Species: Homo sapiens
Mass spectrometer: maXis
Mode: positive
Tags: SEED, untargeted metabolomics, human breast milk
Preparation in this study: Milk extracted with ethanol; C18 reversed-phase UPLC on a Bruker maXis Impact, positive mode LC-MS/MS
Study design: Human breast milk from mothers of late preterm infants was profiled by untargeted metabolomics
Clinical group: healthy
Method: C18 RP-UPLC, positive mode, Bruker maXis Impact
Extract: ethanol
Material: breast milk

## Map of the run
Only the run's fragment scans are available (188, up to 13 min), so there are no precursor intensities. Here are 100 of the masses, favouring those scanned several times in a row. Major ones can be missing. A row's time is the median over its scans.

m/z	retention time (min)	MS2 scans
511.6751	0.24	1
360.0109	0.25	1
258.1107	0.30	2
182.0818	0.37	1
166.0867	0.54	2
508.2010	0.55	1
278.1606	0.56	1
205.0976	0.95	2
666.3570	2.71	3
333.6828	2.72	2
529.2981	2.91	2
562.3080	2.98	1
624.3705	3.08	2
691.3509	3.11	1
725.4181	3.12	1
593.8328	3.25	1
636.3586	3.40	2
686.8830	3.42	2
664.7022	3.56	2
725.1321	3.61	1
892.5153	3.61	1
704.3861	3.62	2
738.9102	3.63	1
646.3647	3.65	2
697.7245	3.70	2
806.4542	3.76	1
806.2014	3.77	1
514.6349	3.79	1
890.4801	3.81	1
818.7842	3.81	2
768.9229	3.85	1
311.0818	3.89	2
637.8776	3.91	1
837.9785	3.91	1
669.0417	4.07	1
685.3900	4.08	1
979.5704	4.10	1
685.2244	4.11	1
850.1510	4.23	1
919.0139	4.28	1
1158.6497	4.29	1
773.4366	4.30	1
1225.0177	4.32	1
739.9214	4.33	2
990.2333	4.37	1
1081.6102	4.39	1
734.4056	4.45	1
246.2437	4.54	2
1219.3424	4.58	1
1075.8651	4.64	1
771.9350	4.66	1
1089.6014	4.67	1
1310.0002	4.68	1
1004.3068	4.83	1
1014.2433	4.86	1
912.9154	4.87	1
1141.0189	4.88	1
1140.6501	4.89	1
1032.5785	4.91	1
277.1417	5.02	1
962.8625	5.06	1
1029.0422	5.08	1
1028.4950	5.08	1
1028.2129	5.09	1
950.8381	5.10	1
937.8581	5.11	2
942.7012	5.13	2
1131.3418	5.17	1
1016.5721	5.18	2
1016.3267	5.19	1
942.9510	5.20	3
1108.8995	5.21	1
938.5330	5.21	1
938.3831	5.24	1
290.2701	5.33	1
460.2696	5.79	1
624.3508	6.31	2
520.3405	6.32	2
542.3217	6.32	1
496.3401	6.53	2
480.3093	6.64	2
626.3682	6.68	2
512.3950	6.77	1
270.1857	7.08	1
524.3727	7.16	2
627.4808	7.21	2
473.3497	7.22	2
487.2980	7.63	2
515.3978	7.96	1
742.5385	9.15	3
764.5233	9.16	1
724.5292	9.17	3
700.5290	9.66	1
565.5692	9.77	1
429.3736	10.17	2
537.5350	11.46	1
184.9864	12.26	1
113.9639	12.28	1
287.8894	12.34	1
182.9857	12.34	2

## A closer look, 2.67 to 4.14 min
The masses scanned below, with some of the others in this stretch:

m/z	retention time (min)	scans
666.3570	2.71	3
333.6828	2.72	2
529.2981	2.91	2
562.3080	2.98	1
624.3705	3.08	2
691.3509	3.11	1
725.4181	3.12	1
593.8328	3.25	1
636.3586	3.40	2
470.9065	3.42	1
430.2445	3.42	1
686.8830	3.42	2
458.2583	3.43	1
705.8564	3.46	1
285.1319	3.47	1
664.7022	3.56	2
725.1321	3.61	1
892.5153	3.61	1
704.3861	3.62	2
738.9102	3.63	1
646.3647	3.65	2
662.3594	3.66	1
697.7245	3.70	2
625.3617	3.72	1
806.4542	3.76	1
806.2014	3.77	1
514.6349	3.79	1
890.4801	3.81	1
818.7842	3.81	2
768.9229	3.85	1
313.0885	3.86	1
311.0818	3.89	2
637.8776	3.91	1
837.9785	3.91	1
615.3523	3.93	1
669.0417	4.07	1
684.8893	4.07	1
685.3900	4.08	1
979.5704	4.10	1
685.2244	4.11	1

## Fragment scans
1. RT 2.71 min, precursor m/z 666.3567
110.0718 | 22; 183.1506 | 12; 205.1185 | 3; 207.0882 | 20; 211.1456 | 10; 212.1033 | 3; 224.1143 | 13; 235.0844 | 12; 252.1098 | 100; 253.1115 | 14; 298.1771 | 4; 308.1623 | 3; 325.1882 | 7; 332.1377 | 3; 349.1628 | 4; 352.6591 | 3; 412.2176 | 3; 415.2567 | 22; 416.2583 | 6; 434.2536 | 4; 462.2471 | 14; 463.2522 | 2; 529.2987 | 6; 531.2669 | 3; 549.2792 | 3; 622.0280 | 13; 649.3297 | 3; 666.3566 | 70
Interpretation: Likely formula C29H47N9O9 ([M+H]+, ion C29H48N9O9+).
Candidates for C29H47N9O9 [M+H]+, with the chance of each:
- 8% CCC(C)C(NC(=O)C1CCCN1C(=O)C(CC(N)=O)NC(=O)C(N)Cc1cnc[nH]1)C(=O)NC(CO)C(=O)NC(C(=O)O)C(C)C (in silico)
- 5% CC(C)CC(NC(=O)C1CCCN1C(=O)C(CC(N)=O)NC(=O)C(N)Cc1cnc[nH]1)C(=O)NC(CO)C(=O)NC(C(=O)O)C(C)C (in silico)
- 87% not listed
Assigned peaks:
- 666.3566: precursor
- 529.2987: C23H41N6O8+ (C6H7N3O lost)
- 211.1456: C11H19N2O2+
- 207.0882: C9H11N4O2+
- 110.0718: C5H8N3+

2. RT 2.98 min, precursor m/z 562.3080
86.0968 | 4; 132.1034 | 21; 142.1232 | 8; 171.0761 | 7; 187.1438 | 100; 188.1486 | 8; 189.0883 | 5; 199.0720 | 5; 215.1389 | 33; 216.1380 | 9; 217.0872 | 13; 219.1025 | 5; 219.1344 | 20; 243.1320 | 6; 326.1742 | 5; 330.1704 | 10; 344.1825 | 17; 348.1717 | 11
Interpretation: By mass alone: 171.0761 C7H11N2O3+, 142.1232 C8H16NO+. No formula scored well. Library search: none.

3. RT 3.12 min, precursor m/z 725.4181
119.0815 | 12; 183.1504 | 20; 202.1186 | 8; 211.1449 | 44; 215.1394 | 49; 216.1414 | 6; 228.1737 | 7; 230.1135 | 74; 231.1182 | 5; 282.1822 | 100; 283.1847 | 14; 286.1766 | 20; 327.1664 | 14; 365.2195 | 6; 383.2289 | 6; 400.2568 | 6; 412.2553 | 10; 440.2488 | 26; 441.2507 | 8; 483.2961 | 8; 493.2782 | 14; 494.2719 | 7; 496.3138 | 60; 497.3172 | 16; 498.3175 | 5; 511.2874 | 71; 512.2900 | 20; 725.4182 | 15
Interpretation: Likely formula C33H56N8O10 ([M+H]+, ion C33H57N8O10+).
Assigned peaks:
- 725.4182: precursor
- 286.1766: C13H24N3O4+
- 282.1822: C14H24N3O3+
- 230.1135: C9H16N3O4+
- 215.1394: C10H19N2O3+
- 211.1449: C11H19N2O2+
- 202.1186: C8H16N3O3+
- 119.0815: C4H11N2O2+

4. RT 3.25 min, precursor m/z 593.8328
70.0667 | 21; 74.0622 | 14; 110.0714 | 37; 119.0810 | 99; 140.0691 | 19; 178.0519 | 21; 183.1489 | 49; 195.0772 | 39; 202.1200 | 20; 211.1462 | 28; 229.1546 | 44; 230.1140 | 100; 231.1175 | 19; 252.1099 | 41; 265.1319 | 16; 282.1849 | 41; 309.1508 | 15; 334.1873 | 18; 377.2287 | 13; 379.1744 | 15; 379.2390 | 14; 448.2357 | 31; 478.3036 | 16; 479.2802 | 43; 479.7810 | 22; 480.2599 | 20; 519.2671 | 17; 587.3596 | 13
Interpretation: By mass alone: 119.0810 C4H11N2O2+, 110.0714 C5H8N3+. No formula scored well. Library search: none.

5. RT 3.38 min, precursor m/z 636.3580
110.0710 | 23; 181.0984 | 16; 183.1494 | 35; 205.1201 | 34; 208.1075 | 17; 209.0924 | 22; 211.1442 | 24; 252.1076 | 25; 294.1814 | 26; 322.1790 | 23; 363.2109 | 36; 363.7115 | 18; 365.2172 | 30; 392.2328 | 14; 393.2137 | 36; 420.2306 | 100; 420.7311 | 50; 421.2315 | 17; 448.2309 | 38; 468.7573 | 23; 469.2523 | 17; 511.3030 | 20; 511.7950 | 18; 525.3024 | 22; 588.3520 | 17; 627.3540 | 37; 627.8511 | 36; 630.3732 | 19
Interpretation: By mass alone: 110.0710 C5H8N3+. No formula scored well. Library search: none.

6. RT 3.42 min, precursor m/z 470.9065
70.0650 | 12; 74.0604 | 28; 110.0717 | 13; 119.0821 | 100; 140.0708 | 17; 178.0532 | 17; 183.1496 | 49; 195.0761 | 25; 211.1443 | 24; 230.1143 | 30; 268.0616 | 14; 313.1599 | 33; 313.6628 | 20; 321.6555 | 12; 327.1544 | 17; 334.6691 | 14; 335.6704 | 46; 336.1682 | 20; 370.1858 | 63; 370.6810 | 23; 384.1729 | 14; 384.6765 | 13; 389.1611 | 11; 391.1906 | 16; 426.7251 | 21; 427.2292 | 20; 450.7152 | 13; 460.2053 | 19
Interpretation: By mass alone: 119.0821 C4H11N2O2+, 74.0604 C3H8NO+, 70.0650 C4H8N+. No formula scored well. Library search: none.

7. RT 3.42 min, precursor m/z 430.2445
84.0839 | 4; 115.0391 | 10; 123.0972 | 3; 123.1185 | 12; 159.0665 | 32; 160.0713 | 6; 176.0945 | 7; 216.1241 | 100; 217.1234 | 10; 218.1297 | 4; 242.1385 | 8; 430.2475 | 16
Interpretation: [M+H]+ of C21H35NO8, probably COC(=O)CCC(=O)OCCN1C(C)(C)CC(OC(=O)CCC(=O)OC)CC1(C)C.
Candidates for C21H35NO8 [M+H]+, with the chance of each:
- 78% COC(=O)CCC(=O)OCCN1C(C)(C)CC(OC(=O)CCC(=O)OC)CC1(C)C
- 22% not listed
Assigned peaks:
- 430.2475: precursor
- 242.1385: C12H20NO4+ (C9H16O4 lost)
- 217.1234: C14H17O2+
- 216.1241: C10H18NO4+
- 159.0665: C7H11O4+ (piece *CCOC(=O)CCC(=O)OC)
- 115.0391: C5H7O3+ (piece *C(=O)CCC(=O)OC)

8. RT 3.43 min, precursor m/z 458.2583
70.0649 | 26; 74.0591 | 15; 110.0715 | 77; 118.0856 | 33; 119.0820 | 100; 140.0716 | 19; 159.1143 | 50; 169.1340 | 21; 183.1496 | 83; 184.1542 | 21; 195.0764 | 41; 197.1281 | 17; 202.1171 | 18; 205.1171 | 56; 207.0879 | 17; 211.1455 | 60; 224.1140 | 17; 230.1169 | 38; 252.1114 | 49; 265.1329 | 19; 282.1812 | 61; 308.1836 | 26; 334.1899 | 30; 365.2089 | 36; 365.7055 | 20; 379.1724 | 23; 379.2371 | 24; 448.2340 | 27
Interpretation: By mass alone: 140.0716 C7H10NO2+, 119.0820 C4H11N2O2+, 110.0715 C5H8N3+, 70.0649 C4H8N+. No formula scored well. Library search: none.

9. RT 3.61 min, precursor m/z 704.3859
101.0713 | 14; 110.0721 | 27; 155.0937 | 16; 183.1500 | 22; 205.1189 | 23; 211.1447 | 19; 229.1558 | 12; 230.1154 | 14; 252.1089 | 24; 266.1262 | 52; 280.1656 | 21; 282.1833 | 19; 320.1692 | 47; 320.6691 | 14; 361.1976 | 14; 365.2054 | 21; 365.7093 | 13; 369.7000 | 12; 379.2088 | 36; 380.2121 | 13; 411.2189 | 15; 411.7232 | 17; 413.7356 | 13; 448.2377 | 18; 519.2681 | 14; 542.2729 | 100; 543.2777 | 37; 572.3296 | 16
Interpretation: By mass alone: 101.0713 C4H9N2O+. No formula scored well. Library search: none.

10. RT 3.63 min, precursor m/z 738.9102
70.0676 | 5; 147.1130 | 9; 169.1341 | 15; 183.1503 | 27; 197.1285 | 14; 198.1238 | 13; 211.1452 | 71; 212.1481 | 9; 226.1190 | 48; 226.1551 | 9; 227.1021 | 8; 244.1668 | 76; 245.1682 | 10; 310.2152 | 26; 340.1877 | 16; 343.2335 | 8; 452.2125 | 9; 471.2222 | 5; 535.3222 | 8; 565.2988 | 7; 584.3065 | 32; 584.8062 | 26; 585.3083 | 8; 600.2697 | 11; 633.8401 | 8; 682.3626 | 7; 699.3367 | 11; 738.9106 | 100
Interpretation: By mass alone: 147.1130 C6H15N2O2+. No formula scored well. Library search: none.

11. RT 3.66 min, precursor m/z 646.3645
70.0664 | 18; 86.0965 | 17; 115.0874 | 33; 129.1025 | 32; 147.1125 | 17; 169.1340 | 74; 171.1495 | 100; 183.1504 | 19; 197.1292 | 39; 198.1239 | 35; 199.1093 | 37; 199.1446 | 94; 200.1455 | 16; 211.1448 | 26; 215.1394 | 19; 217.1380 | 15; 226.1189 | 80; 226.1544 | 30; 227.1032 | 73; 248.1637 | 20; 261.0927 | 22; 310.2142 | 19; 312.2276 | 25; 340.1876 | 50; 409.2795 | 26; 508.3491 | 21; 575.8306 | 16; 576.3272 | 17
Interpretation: By mass alone: 147.1125 C6H15N2O2+, 115.0874 C5H11N2O+, 86.0965 C5H12N+. No formula scored well. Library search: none.

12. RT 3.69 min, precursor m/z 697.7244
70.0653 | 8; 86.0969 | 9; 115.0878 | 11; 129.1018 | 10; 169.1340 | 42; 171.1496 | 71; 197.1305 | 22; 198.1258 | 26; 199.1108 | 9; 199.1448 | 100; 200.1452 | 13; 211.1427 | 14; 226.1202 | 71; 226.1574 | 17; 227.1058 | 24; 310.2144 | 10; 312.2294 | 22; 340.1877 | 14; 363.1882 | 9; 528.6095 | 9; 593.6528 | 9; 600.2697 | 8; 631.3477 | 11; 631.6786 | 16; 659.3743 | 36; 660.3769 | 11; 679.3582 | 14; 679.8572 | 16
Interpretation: By mass alone: 86.0969 C5H12N+, 70.0653 C4H8N+. No formula scored well. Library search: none.

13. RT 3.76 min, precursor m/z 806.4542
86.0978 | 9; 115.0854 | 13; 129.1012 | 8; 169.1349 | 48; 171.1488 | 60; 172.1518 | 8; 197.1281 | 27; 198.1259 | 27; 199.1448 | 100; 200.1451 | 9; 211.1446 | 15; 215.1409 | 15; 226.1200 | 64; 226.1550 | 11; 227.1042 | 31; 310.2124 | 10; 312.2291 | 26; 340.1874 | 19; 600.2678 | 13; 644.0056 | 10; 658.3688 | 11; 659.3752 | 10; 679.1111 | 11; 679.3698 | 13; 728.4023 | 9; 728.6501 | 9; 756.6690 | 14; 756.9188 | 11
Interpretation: By mass alone: 169.1349 C9H17N2O+. No formula scored well. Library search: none.

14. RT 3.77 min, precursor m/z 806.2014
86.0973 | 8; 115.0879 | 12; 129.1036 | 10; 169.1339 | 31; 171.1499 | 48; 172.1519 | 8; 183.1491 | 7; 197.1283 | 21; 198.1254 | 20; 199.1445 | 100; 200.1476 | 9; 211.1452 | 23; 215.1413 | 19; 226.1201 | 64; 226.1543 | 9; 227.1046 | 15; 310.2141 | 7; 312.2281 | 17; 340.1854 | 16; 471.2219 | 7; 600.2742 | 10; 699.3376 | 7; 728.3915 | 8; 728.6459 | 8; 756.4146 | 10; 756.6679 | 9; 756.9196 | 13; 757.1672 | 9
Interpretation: By mass alone: 171.1499 C9H19N2O+, 86.0973 C5H12N+. No formula scored well. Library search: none.

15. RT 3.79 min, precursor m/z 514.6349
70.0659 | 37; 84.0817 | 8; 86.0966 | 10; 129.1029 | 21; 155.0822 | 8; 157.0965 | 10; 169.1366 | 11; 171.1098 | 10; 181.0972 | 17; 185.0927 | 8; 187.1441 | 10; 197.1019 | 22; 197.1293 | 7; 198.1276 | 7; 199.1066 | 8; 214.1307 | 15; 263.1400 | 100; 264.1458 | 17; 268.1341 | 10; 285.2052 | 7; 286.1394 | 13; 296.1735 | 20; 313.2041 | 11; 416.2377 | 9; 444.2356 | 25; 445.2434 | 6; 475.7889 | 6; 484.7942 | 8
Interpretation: By mass alone: 155.0822 C7H11N2O2+, 129.1029 C6H13N2O+, 86.0966 C5H12N+, 84.0817 C5H10N+, 70.0659 C4H8N+. No formula scored well. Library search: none.

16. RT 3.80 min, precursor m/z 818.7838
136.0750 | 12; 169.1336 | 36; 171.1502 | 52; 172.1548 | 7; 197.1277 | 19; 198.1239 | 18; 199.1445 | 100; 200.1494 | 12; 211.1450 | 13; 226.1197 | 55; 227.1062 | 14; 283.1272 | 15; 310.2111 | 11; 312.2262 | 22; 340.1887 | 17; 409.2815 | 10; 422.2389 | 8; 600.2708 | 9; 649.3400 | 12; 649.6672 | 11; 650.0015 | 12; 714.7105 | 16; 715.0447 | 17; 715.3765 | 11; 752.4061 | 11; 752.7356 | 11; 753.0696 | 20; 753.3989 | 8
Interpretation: By mass alone: 171.1502 C9H19N2O+. No formula scored well. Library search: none.

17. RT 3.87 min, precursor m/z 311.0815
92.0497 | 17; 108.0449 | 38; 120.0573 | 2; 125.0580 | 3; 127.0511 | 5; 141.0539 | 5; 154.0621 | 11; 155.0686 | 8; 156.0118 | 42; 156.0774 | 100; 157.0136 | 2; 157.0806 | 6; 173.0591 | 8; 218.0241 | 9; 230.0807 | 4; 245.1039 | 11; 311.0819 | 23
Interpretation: [M+H]+ of C12H14N4O4S, probably Sulfadimethoxine, COc1cc(NS(=O)(=O)c2ccc(N)cc2)nc(OC)n1.
Candidates for C12H14N4O4S [M+H]+, with the chance of each:
- 79% Sulfadimethoxine, COc1cc(NS(=O)(=O)c2ccc(N)cc2)nc(OC)n1
- 9% sulphamoprine, COc1cc(OC)nc(NS(=O)(=O)c2ccc(N)cc2)n1
- 5% Sulfadoxine, COc1ncnc(NS(=O)(=O)c2ccc(N)cc2)c1OC
- 7% not listed
Assigned peaks:
- 311.0819: precursor
- 245.1039: C12H13N4O2+ (H2O2S lost)
- 218.0241: C6H8N3O4S+ (piece *S(=O)(=O)Nc1cc(OC)nc(OC)n1)
- 156.0774: C6H10N3O2+ (piece *Nc1cc(OC)nc(OC)n1)
- 156.0118: C6H6NO2S+ (piece *S(=O)(=O)c1ccc(N)cc1)
- 154.0621: C6H8N3O2+ (piece *Nc1cc(OC)nc(OC)n1)
- 127.0511: C5H7N2O2+ (C7H8N2O2S lost)
- 108.0449: C6H6NO+
- 92.0497: C6H6N+ (piece *c1ccc(N)cc1)

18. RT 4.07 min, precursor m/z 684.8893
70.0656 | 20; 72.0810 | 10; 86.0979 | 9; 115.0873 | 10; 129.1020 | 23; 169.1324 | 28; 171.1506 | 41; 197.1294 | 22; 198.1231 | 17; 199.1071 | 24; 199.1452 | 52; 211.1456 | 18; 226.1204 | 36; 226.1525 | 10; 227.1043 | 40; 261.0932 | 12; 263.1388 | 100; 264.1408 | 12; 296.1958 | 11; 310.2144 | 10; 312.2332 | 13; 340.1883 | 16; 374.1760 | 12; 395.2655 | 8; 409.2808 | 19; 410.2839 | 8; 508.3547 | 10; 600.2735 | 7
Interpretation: By mass alone: 171.1506 C9H19N2O+, 115.0873 C5H11N2O+, 72.0810 C4H10N+, 70.0656 C4H8N+. No formula scored well. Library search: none.

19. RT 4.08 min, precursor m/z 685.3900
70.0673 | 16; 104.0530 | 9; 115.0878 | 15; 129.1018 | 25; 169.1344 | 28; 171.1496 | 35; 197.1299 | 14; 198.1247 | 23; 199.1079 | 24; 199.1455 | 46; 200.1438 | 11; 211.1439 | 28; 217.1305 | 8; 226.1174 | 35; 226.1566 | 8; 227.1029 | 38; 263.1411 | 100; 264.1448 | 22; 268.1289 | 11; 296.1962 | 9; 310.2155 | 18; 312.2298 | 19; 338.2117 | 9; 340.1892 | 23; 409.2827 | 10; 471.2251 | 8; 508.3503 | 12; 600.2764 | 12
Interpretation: By mass alone: 169.1344 C9H17N2O+, 115.0878 C5H11N2O+. No formula scored well. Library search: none.

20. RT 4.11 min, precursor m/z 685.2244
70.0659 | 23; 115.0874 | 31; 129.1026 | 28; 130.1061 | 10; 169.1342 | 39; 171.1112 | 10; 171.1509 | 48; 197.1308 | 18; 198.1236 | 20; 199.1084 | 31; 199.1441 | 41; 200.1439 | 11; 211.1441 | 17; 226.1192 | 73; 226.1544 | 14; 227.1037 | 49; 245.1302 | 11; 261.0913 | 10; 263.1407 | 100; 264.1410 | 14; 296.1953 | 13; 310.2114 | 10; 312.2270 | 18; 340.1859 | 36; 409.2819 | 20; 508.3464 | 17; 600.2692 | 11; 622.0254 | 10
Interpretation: By mass alone: 169.1342 C9H17N2O+, 115.0874 C5H11N2O+, 70.0659 C4H8N+. No formula scored well. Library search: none.

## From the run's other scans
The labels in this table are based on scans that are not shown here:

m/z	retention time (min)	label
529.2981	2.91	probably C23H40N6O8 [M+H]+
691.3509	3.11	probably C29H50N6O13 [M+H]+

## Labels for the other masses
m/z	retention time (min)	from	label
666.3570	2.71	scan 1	probably C29H47N9O9 [M+H]+
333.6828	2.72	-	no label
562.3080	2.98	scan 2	no label
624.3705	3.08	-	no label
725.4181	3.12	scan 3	probably C33H56N8O10 [M+H]+
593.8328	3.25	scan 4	no label
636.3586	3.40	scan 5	no label
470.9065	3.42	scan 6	no label
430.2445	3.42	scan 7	likely COC(=O)CCC(=O)OCCN1C(C)(C)CC(OC(=O)CCC(=O)OC)CC1(C)C, C21H35NO8 [M+H]+, usually a lab contaminant
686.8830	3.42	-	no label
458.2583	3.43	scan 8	no label
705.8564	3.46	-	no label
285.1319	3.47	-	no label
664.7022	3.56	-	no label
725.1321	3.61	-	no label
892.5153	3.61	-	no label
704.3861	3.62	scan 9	no label
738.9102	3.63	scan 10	no label
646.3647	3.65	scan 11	no label
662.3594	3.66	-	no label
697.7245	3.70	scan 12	no label
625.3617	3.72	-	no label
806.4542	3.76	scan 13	no label
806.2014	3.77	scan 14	no label
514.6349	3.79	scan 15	no label
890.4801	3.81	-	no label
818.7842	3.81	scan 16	no label
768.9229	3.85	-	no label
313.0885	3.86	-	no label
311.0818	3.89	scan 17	likely Sulfadimethoxine, C12H14N4O4S [M+H]+, often an added standard
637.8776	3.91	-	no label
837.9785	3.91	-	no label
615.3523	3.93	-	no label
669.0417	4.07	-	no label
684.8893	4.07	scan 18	no label
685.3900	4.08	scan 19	no label
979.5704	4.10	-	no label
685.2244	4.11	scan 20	no label